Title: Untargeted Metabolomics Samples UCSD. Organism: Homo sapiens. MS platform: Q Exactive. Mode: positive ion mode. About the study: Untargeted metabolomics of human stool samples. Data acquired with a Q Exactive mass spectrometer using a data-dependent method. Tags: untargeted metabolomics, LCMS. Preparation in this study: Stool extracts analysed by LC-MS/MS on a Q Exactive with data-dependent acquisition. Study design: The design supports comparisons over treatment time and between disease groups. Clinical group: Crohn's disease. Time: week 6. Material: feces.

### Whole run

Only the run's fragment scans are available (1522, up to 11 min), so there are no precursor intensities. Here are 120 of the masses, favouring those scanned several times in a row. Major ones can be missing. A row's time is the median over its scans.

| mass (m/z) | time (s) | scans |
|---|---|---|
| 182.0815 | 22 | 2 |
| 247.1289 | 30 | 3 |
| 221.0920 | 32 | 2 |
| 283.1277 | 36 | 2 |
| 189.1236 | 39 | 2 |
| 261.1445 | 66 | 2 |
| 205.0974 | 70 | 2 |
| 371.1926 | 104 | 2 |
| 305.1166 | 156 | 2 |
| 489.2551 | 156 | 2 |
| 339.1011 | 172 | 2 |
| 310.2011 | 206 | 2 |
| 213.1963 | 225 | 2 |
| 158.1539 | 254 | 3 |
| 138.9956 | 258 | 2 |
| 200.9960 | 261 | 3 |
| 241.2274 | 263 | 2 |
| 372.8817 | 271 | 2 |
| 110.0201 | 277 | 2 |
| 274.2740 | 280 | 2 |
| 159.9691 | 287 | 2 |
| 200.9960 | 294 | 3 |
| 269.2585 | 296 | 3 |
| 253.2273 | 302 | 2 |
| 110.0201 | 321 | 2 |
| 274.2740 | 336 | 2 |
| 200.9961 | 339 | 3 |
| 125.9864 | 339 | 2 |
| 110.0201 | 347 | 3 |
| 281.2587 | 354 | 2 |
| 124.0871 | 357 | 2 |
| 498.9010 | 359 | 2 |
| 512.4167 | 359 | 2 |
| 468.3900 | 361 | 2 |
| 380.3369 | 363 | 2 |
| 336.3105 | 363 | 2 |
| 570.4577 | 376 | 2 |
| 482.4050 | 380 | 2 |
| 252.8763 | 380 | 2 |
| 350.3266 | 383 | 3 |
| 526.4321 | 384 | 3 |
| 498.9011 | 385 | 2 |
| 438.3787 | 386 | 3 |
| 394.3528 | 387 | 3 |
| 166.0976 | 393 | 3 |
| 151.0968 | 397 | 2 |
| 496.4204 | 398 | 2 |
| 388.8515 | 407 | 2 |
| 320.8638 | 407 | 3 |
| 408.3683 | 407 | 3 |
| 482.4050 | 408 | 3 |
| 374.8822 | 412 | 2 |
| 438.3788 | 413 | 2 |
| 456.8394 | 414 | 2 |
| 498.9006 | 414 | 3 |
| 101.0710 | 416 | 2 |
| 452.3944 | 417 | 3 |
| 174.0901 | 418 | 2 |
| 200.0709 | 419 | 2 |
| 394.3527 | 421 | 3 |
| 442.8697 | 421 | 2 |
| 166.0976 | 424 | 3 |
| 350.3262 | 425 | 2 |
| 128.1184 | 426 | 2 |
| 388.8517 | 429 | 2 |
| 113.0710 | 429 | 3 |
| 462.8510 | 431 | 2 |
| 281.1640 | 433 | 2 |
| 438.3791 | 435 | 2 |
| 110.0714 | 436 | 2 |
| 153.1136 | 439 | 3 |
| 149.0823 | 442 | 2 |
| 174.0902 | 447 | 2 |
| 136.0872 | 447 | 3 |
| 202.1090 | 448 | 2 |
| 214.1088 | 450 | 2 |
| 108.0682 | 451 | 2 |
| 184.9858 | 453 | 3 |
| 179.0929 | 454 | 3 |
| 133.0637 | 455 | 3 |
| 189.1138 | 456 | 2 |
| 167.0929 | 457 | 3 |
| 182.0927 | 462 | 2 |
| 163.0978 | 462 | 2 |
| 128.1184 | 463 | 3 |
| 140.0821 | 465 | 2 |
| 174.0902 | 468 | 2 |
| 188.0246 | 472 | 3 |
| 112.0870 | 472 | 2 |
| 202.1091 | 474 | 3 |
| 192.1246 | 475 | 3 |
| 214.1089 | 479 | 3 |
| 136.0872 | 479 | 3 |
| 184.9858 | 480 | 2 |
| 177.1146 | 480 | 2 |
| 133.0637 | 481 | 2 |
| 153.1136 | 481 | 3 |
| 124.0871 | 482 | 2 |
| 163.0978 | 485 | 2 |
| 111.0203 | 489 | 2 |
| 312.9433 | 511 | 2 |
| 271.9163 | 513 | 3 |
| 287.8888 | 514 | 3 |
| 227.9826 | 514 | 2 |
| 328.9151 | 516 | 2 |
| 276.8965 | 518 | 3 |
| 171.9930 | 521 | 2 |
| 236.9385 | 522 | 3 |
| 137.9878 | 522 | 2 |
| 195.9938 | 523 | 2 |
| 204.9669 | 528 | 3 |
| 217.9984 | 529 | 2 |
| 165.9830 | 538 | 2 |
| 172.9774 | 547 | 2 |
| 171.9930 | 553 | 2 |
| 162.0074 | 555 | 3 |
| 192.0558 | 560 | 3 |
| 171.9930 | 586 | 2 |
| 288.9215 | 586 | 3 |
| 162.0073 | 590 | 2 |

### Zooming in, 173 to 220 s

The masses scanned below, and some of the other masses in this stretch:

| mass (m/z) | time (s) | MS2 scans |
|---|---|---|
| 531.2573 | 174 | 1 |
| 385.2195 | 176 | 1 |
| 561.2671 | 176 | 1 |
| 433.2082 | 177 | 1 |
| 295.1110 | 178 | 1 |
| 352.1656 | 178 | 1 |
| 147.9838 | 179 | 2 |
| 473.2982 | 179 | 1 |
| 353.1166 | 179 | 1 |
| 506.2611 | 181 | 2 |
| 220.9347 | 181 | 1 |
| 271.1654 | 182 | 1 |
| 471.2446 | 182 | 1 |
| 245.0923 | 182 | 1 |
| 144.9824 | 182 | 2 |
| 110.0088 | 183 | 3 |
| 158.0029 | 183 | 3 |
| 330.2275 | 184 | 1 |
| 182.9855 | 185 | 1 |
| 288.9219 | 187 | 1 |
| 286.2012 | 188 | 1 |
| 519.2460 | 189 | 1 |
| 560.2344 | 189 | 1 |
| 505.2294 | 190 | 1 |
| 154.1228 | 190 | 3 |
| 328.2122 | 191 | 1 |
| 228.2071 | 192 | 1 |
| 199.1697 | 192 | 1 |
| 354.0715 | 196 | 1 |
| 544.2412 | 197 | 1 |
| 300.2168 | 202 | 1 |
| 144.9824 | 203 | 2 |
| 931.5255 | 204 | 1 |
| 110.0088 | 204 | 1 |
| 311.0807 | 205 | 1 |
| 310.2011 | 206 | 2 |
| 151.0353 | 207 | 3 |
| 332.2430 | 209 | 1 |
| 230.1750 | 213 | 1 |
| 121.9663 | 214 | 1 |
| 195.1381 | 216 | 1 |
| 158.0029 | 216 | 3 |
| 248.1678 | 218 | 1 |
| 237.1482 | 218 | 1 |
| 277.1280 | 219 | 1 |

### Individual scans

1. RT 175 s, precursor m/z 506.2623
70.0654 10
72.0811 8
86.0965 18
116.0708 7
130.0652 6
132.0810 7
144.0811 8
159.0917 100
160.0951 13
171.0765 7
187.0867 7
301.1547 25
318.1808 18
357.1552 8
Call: By mass alone: 171.0765 C7H11N2O3+, 159.0917 C10H11N2+, 144.0811 C10H10N+, 132.0810 C9H10N+, 130.0652 C9H8N+, 116.0708 C5H10NO2+, 86.0965 C5H12N+, 72.0811 C4H10N+, 70.0654 C4H8N+. Often a marker: 159.0917 (tryptophan immonium), 86.0965 (leucine or isoleucine immonium); isomers are possible. Formula: undetermined. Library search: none.

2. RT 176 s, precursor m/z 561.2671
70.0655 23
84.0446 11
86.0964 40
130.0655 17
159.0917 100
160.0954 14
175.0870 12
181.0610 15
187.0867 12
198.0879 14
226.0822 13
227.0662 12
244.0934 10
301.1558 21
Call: C26H37N6O8+; most likely C26H36N6O8 as [M+H]+. No structure assigned. Class: Polypeptides.
Chance of each structure for C26H36N6O8 [M+H]+:
- CCC(C)C(NC(=O)C(Cc1c[nH]c2ccccc12)NC(=O)C(CC(=O)O)NC(=O)C(N)CCC(N)=O)C(=O)O (in silico): 0.06
- CC(C)CC(NC(=O)C(Cc1c[nH]c2ccccc12)NC(=O)C(CC(=O)O)NC(=O)C(N)CCC(N)=O)C(=O)O (in silico): 0.05
- not listed: 0.89
Assigned peaks:
- 301.1558 C17H21N2O3+
- 244.0934 C9H14N3O5+
- 227.0662 C9H11N2O5+
- 226.0822 C9H12N3O4+
- 198.0879 C8H12N3O3+
- 187.0867 C11H11N2O+
- 181.0610 C8H9N2O3+
- 175.0870 C10H11N2O+
- 159.0917 C10H11N2+
- 130.0655 C9H8N+
- 86.0964 C5H12N+
- 84.0446 C4H6NO+
- 70.0655 C4H8N+

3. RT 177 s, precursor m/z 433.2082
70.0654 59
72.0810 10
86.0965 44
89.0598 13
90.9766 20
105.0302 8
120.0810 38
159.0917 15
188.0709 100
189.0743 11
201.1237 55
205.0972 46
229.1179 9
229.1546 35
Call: Tentatively CC(C)CC(NC(=O)C(N)CC(=O)O)C(=O)NC(Cc1c[nH]c2ccccc12)C(=O)O or a related isomer (C21H28N4O6, [M+H]+). Class: Polypeptides.
Chance of each structure for C21H28N4O6 [M+H]+:
- CC(C)CC(NC(=O)C(N)CC(=O)O)C(=O)NC(Cc1c[nH]c2ccccc12)C(=O)O: 0.15
- CCC(C)C(NC(=O)C(N)CC(=O)O)C(=O)NC(Cc1c[nH]c2ccccc12)C(=O)O: 0.15
- CC(C)CC(N)C(=O)NC(CC(=O)O)C(=O)NC(Cc1c[nH]c2ccccc12)C(=O)O: 0.08
- CCC(C)C(N)C(=O)NC(CC(=O)O)C(=O)NC(Cc1c[nH]c2ccccc12)C(=O)O: 0.04
- not listed: 0.58
Assigned peaks:
- 229.1546 C11H21N2O3+
- 229.1179 C10H17N2O4+
- 205.0972 C11H13N2O2+
- 201.1237 C9H17N2O3+
- 188.0709 C11H10NO2+
- 159.0917 C10H11N2+
- 120.0810 C8H10N+
- 105.0302 C2H5N2O3+
- 86.0965 C5H12N+
- 72.0810 C4H10N+
- 70.0654 C4H8N+

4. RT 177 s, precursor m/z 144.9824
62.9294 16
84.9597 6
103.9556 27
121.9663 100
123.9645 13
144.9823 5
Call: Likely inorganic or metal-containing ion.

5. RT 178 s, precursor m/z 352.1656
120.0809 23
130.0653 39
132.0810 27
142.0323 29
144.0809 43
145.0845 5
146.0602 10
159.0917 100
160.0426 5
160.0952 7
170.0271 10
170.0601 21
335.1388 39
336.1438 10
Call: [M+H]+ of C20H21N3O3. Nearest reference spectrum Trp-Phe, NC(Cc1c[nH]c2ccccc12)C(=O)NC(Cc1ccccc1)C(=O)O; the fit is partial, so an isomer is as likely.
Assigned peaks:
- 335.1388 C20H19N2O3+ loss of NH3
- 170.0601 C11H8NO+
- 159.0917 C10H11N2+
- 146.0602 C9H8NO+
- 144.0809 C10H10N+
- 132.0810 C9H10N+
- 130.0653 C9H8N+
- 120.0809 C8H10N+

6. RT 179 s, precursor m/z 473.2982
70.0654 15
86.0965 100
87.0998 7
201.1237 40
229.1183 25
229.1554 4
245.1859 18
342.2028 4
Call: C22H41N4O7+; most likely C22H40N4O7 as [M+H]+. No structure assigned. Class: Polypeptides.
Assigned peaks:
- 342.2028 C16H28N3O5+
- 245.1859 C12H25N2O3+
- 229.1554 C11H21N2O3+
- 229.1183 C10H17N2O4+
- 201.1237 C9H17N2O3+
- 86.0965 C5H12N+
- 70.0654 C4H8N+

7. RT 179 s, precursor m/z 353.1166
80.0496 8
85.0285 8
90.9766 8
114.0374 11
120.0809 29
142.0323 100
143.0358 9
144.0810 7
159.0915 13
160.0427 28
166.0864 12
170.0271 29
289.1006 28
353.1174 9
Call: Composition C16H21N2O5S+; not identified further. Class: Carboxylic acids and derivatives.
Chance of each structure for C16H22N2O6S [M+H-H2O]+:
- O=C(O)CCC(O)NC(CS)C(=O)NC(Cc1ccccc1)C(=O)O (in silico): 0.13
- not listed: 0.87
Assigned peaks:
- 353.1174 C16H21N2O5S+ precursor
- 289.1006 C15H17N2O2S+ loss of CH2O2 + H2O
- 170.0271 C7H8NO2S+
- 166.0864 C9H12NO2+
- 160.0427 C6H10NO2S+
- 159.0915 C10H11N2+
- 144.0810 C10H10N+
- 142.0323 C6H8NOS+
- 120.0809 C8H10N+
- 114.0374 C5H8NS+
- 85.0285 C4H5O2+
- 80.0496 C5H6N+

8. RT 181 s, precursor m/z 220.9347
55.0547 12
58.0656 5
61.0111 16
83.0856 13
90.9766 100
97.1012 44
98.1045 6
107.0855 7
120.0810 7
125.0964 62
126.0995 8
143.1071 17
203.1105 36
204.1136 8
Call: Likely inorganic or metal-containing ion. A better scan would help confirm this.

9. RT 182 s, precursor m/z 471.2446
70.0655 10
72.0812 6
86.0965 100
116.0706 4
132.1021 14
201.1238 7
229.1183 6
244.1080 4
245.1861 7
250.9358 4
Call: Ion formula probably C21H35N4O8+.
Assigned peaks:
- 245.1861 C12H25N2O3+
- 244.1080 C13H14N3O2+
- 229.1183 C10H17N2O4+
- 201.1238 C9H17N2O3+
- 132.1021 C6H14NO2+
- 116.0706 C5H10NO2+
- 86.0965 C5H12N+
- 72.0812 C4H10N+
- 70.0655 C4H8N+

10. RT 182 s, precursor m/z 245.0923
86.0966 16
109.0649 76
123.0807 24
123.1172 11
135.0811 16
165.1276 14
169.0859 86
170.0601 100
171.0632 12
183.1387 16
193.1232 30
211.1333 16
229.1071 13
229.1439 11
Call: C13H13N2O3+; most likely C13H12N2O3 as [M+H]+. No structure assigned.

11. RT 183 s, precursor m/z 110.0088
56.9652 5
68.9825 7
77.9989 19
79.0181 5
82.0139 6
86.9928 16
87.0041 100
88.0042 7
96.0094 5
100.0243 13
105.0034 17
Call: Reads as magnesium adduct ion (MgC3H4NO2+).

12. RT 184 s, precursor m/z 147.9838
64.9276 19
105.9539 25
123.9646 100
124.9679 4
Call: Likely inorganic or metal-containing ion.

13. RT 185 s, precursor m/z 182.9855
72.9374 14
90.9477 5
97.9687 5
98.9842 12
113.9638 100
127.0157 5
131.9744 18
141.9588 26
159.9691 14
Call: Likely inorganic or metal-containing ion.

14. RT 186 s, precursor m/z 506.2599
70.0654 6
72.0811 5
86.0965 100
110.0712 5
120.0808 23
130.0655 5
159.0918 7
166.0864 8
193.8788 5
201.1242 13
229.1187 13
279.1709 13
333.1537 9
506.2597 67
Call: Ion formula probably C22H37N5NaO7+. This ion alone may not settle the call.
Assigned peaks:
- 506.2597 C22H37N5NaO7+ precursor
- 333.1537 C14H22N4NaO4+
- 279.1709 C15H23N2O3+
- 229.1187 C10H17N2O4+
- 166.0864 C9H12NO2+
- 159.0918 C10H11N2+
- 130.0655 C9H8N+
- 120.0808 C8H10N+
- 110.0712 C5H8N3+
- 86.0965 C5H12N+
- 72.0811 C4H10N+
- 70.0654 C4H8N+

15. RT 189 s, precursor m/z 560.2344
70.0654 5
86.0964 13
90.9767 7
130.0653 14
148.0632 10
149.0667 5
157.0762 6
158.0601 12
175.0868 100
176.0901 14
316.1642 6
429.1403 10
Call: By mass alone: 157.0762 C10H9N2+, 130.0653 C9H8N+, 86.0964 C5H12N+. Formula: undetermined. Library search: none.

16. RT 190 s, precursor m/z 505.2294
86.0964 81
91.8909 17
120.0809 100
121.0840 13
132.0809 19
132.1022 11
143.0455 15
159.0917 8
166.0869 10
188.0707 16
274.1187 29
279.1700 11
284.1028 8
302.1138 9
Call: By mass alone: 166.0869 C9H12NO2+, 159.0917 C10H11N2+, 143.0455 C5H7N2O3+, 132.1022 C6H14NO2+, 132.0809 C9H10N+, 120.0809 C8H10N+, 86.0964 C5H12N+. Often a marker: 120.0809 (phenylalanine immonium), 86.0964 (leucine or isoleucine immonium); isomers are possible. Ranked ion formulas (unconfirmed): C24H33N4O8+ 0.15. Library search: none.

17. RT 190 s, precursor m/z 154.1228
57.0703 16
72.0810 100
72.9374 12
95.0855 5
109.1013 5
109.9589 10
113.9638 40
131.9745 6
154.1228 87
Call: C9H16NO+; most likely C9H15NO as [M+H]+. No structure assigned.
Assigned peaks:
- 154.1228 C9H16NO+ precursor
- 109.1013 C8H13+ loss of CH3NO
- 95.0855 C7H11+ loss of C2H5NO
- 72.0810 C4H10N+ loss of C5H6O
- 57.0703 C4H9+ loss of C5H7NO

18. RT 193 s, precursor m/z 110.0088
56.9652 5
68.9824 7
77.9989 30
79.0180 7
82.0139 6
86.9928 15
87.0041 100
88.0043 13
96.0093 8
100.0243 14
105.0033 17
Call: Reads as magnesium adduct ion (MgC3H4NO2+).

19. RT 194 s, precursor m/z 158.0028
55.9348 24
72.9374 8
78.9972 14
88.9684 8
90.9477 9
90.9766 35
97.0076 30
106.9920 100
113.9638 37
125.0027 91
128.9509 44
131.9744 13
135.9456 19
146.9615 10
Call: Formula: undetermined. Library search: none.

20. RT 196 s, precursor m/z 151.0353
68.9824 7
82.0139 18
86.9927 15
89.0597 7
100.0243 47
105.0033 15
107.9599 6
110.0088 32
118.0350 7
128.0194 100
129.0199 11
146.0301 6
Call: Reads as magnesium adduct ion (MgC5H7N2O2+).

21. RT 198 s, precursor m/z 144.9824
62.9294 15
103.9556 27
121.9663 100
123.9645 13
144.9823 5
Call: Likely inorganic or metal-containing ion.

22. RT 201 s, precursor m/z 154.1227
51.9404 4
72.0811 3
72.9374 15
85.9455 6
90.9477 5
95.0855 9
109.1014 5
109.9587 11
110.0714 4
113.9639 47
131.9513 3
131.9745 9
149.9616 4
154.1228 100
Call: Likely inorganic or metal-containing ion.

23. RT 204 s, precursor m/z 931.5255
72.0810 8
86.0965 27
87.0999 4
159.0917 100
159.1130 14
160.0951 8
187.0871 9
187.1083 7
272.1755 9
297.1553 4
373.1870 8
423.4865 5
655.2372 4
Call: C44H71N10O12+; most likely C44H70N10O12 as [M+H]+. No structure assigned.
Chance of each structure for C44H70N10O12 [M+H]+:
- CC(C)CC(NC(=O)C(CC(C)C)NC(=O)C(CO)NC(=O)CNC(=O)CNC(=O)C(CC(C)C)NC(=O)C(Cc1c[nH]c2ccccc12)NC(=O)C(NC(=O)C(N)CO)C(C)C)C(=O)O: 0.16
- not listed: 0.84
Assigned peaks:
- 272.1755 C16H22N3O+
- 187.1083 C8H15N2O3+
- 187.0871 C11H11N2O+
- 159.1130 C7H15N2O2+
- 159.0917 C10H11N2+
- 86.0965 C5H12N+
- 72.0810 C4H10N+

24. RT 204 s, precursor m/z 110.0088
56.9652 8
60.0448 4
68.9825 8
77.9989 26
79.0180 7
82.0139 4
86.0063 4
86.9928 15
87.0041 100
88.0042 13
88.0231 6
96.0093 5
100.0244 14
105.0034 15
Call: Reads as magnesium adduct ion (MgC3H4NO2+).

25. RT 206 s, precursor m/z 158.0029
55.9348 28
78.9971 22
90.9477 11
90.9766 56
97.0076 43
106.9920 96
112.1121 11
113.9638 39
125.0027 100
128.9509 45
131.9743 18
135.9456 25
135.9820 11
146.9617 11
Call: Formula: undetermined. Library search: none.

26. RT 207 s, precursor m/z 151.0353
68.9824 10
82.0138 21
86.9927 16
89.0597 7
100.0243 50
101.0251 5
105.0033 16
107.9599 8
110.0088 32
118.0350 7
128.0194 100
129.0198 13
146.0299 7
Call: Reads as magnesium adduct ion (MgC5H7N2O2+).

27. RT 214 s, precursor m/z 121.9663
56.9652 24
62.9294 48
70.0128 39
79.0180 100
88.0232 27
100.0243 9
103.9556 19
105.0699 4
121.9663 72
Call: Neutral losses: H2O to 103.9556. Formula: undetermined. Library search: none.

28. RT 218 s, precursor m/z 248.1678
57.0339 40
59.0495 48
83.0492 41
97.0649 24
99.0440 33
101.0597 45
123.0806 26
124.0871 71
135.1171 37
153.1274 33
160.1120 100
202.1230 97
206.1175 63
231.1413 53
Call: Neutral losses: NH3 to 231.1413. By mass alone: 101.0597 C5H9O2+, 59.0495 C3H7O+, 57.0339 C3H5O+. Formula: undetermined. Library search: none.

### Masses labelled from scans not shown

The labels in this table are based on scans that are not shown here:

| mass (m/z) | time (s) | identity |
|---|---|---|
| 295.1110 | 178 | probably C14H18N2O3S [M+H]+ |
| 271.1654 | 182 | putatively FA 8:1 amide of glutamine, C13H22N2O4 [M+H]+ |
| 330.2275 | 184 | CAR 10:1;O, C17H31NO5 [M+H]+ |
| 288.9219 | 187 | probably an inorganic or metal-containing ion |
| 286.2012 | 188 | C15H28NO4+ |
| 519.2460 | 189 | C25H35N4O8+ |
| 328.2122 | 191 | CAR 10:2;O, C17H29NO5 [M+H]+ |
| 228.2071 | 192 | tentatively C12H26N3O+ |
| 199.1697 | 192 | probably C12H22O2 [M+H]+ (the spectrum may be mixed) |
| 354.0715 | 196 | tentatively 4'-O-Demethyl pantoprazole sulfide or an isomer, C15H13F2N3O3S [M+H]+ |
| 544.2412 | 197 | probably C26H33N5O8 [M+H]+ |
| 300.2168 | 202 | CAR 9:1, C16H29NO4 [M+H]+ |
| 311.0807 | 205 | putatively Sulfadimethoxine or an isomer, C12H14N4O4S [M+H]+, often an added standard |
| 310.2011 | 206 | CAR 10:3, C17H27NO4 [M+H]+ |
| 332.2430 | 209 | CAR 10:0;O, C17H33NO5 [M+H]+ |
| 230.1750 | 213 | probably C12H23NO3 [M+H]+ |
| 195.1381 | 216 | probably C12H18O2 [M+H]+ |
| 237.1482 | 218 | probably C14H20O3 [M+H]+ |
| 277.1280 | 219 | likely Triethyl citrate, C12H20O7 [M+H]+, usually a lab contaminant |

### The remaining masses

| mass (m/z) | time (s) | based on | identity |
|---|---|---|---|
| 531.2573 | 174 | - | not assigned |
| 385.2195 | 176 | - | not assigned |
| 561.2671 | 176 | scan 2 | probably C26H36N6O8 [M+H]+ |
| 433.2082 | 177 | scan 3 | tentatively CC(C)CC(NC(=O)C(N)CC(=O)O)C(=O)NC(Cc1c[nH]c2ccccc12)C(=O)O or an isomer, C21H28N4O6 [M+H]+ |
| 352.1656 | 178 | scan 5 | tentatively Trp-Phe or an isomer, C20H21N3O3 [M+H]+ |
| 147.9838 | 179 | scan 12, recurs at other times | probably an inorganic or metal-containing ion (perhaps background, or a peak's tail) |
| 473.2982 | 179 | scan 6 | probably C22H40N4O7 [M+H]+ |
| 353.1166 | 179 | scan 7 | C16H21N2O5S+ |
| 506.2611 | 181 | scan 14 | tentatively C22H37N5NaO7+ |
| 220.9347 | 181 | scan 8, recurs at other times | probably an inorganic or metal-containing ion (perhaps background, or a peak's tail) |
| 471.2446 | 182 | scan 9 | tentatively C21H35N4O8+ |
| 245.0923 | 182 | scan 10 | probably C13H12N2O3 [M+H]+ |
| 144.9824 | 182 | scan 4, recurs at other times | probably an inorganic or metal-containing ion (perhaps background, or a peak's tail) |
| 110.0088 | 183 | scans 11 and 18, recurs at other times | probably a magnesium adduct ion (perhaps background, or a peak's tail) |
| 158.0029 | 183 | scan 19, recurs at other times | not assigned (perhaps background, or a peak's tail) |
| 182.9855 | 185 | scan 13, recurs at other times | probably an inorganic or metal-containing ion (perhaps background, or a peak's tail) |
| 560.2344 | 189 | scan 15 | not assigned |
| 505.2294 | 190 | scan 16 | not assigned |
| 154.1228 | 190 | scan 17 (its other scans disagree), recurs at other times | probably C9H15NO [M+H]+ (perhaps background, or a peak's tail) |
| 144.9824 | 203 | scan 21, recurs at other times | probably an inorganic or metal-containing ion (perhaps background, or a peak's tail) |
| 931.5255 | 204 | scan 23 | probably C44H70N10O12 [M+H]+ |
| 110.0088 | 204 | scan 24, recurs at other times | probably a magnesium adduct ion (perhaps background, or a peak's tail) |
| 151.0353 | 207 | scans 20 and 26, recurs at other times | probably a magnesium adduct ion (perhaps background, or a peak's tail) |
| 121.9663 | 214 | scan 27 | not assigned |
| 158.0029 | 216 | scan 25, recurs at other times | not assigned (perhaps background, or a peak's tail) |
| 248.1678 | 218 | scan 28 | not assigned |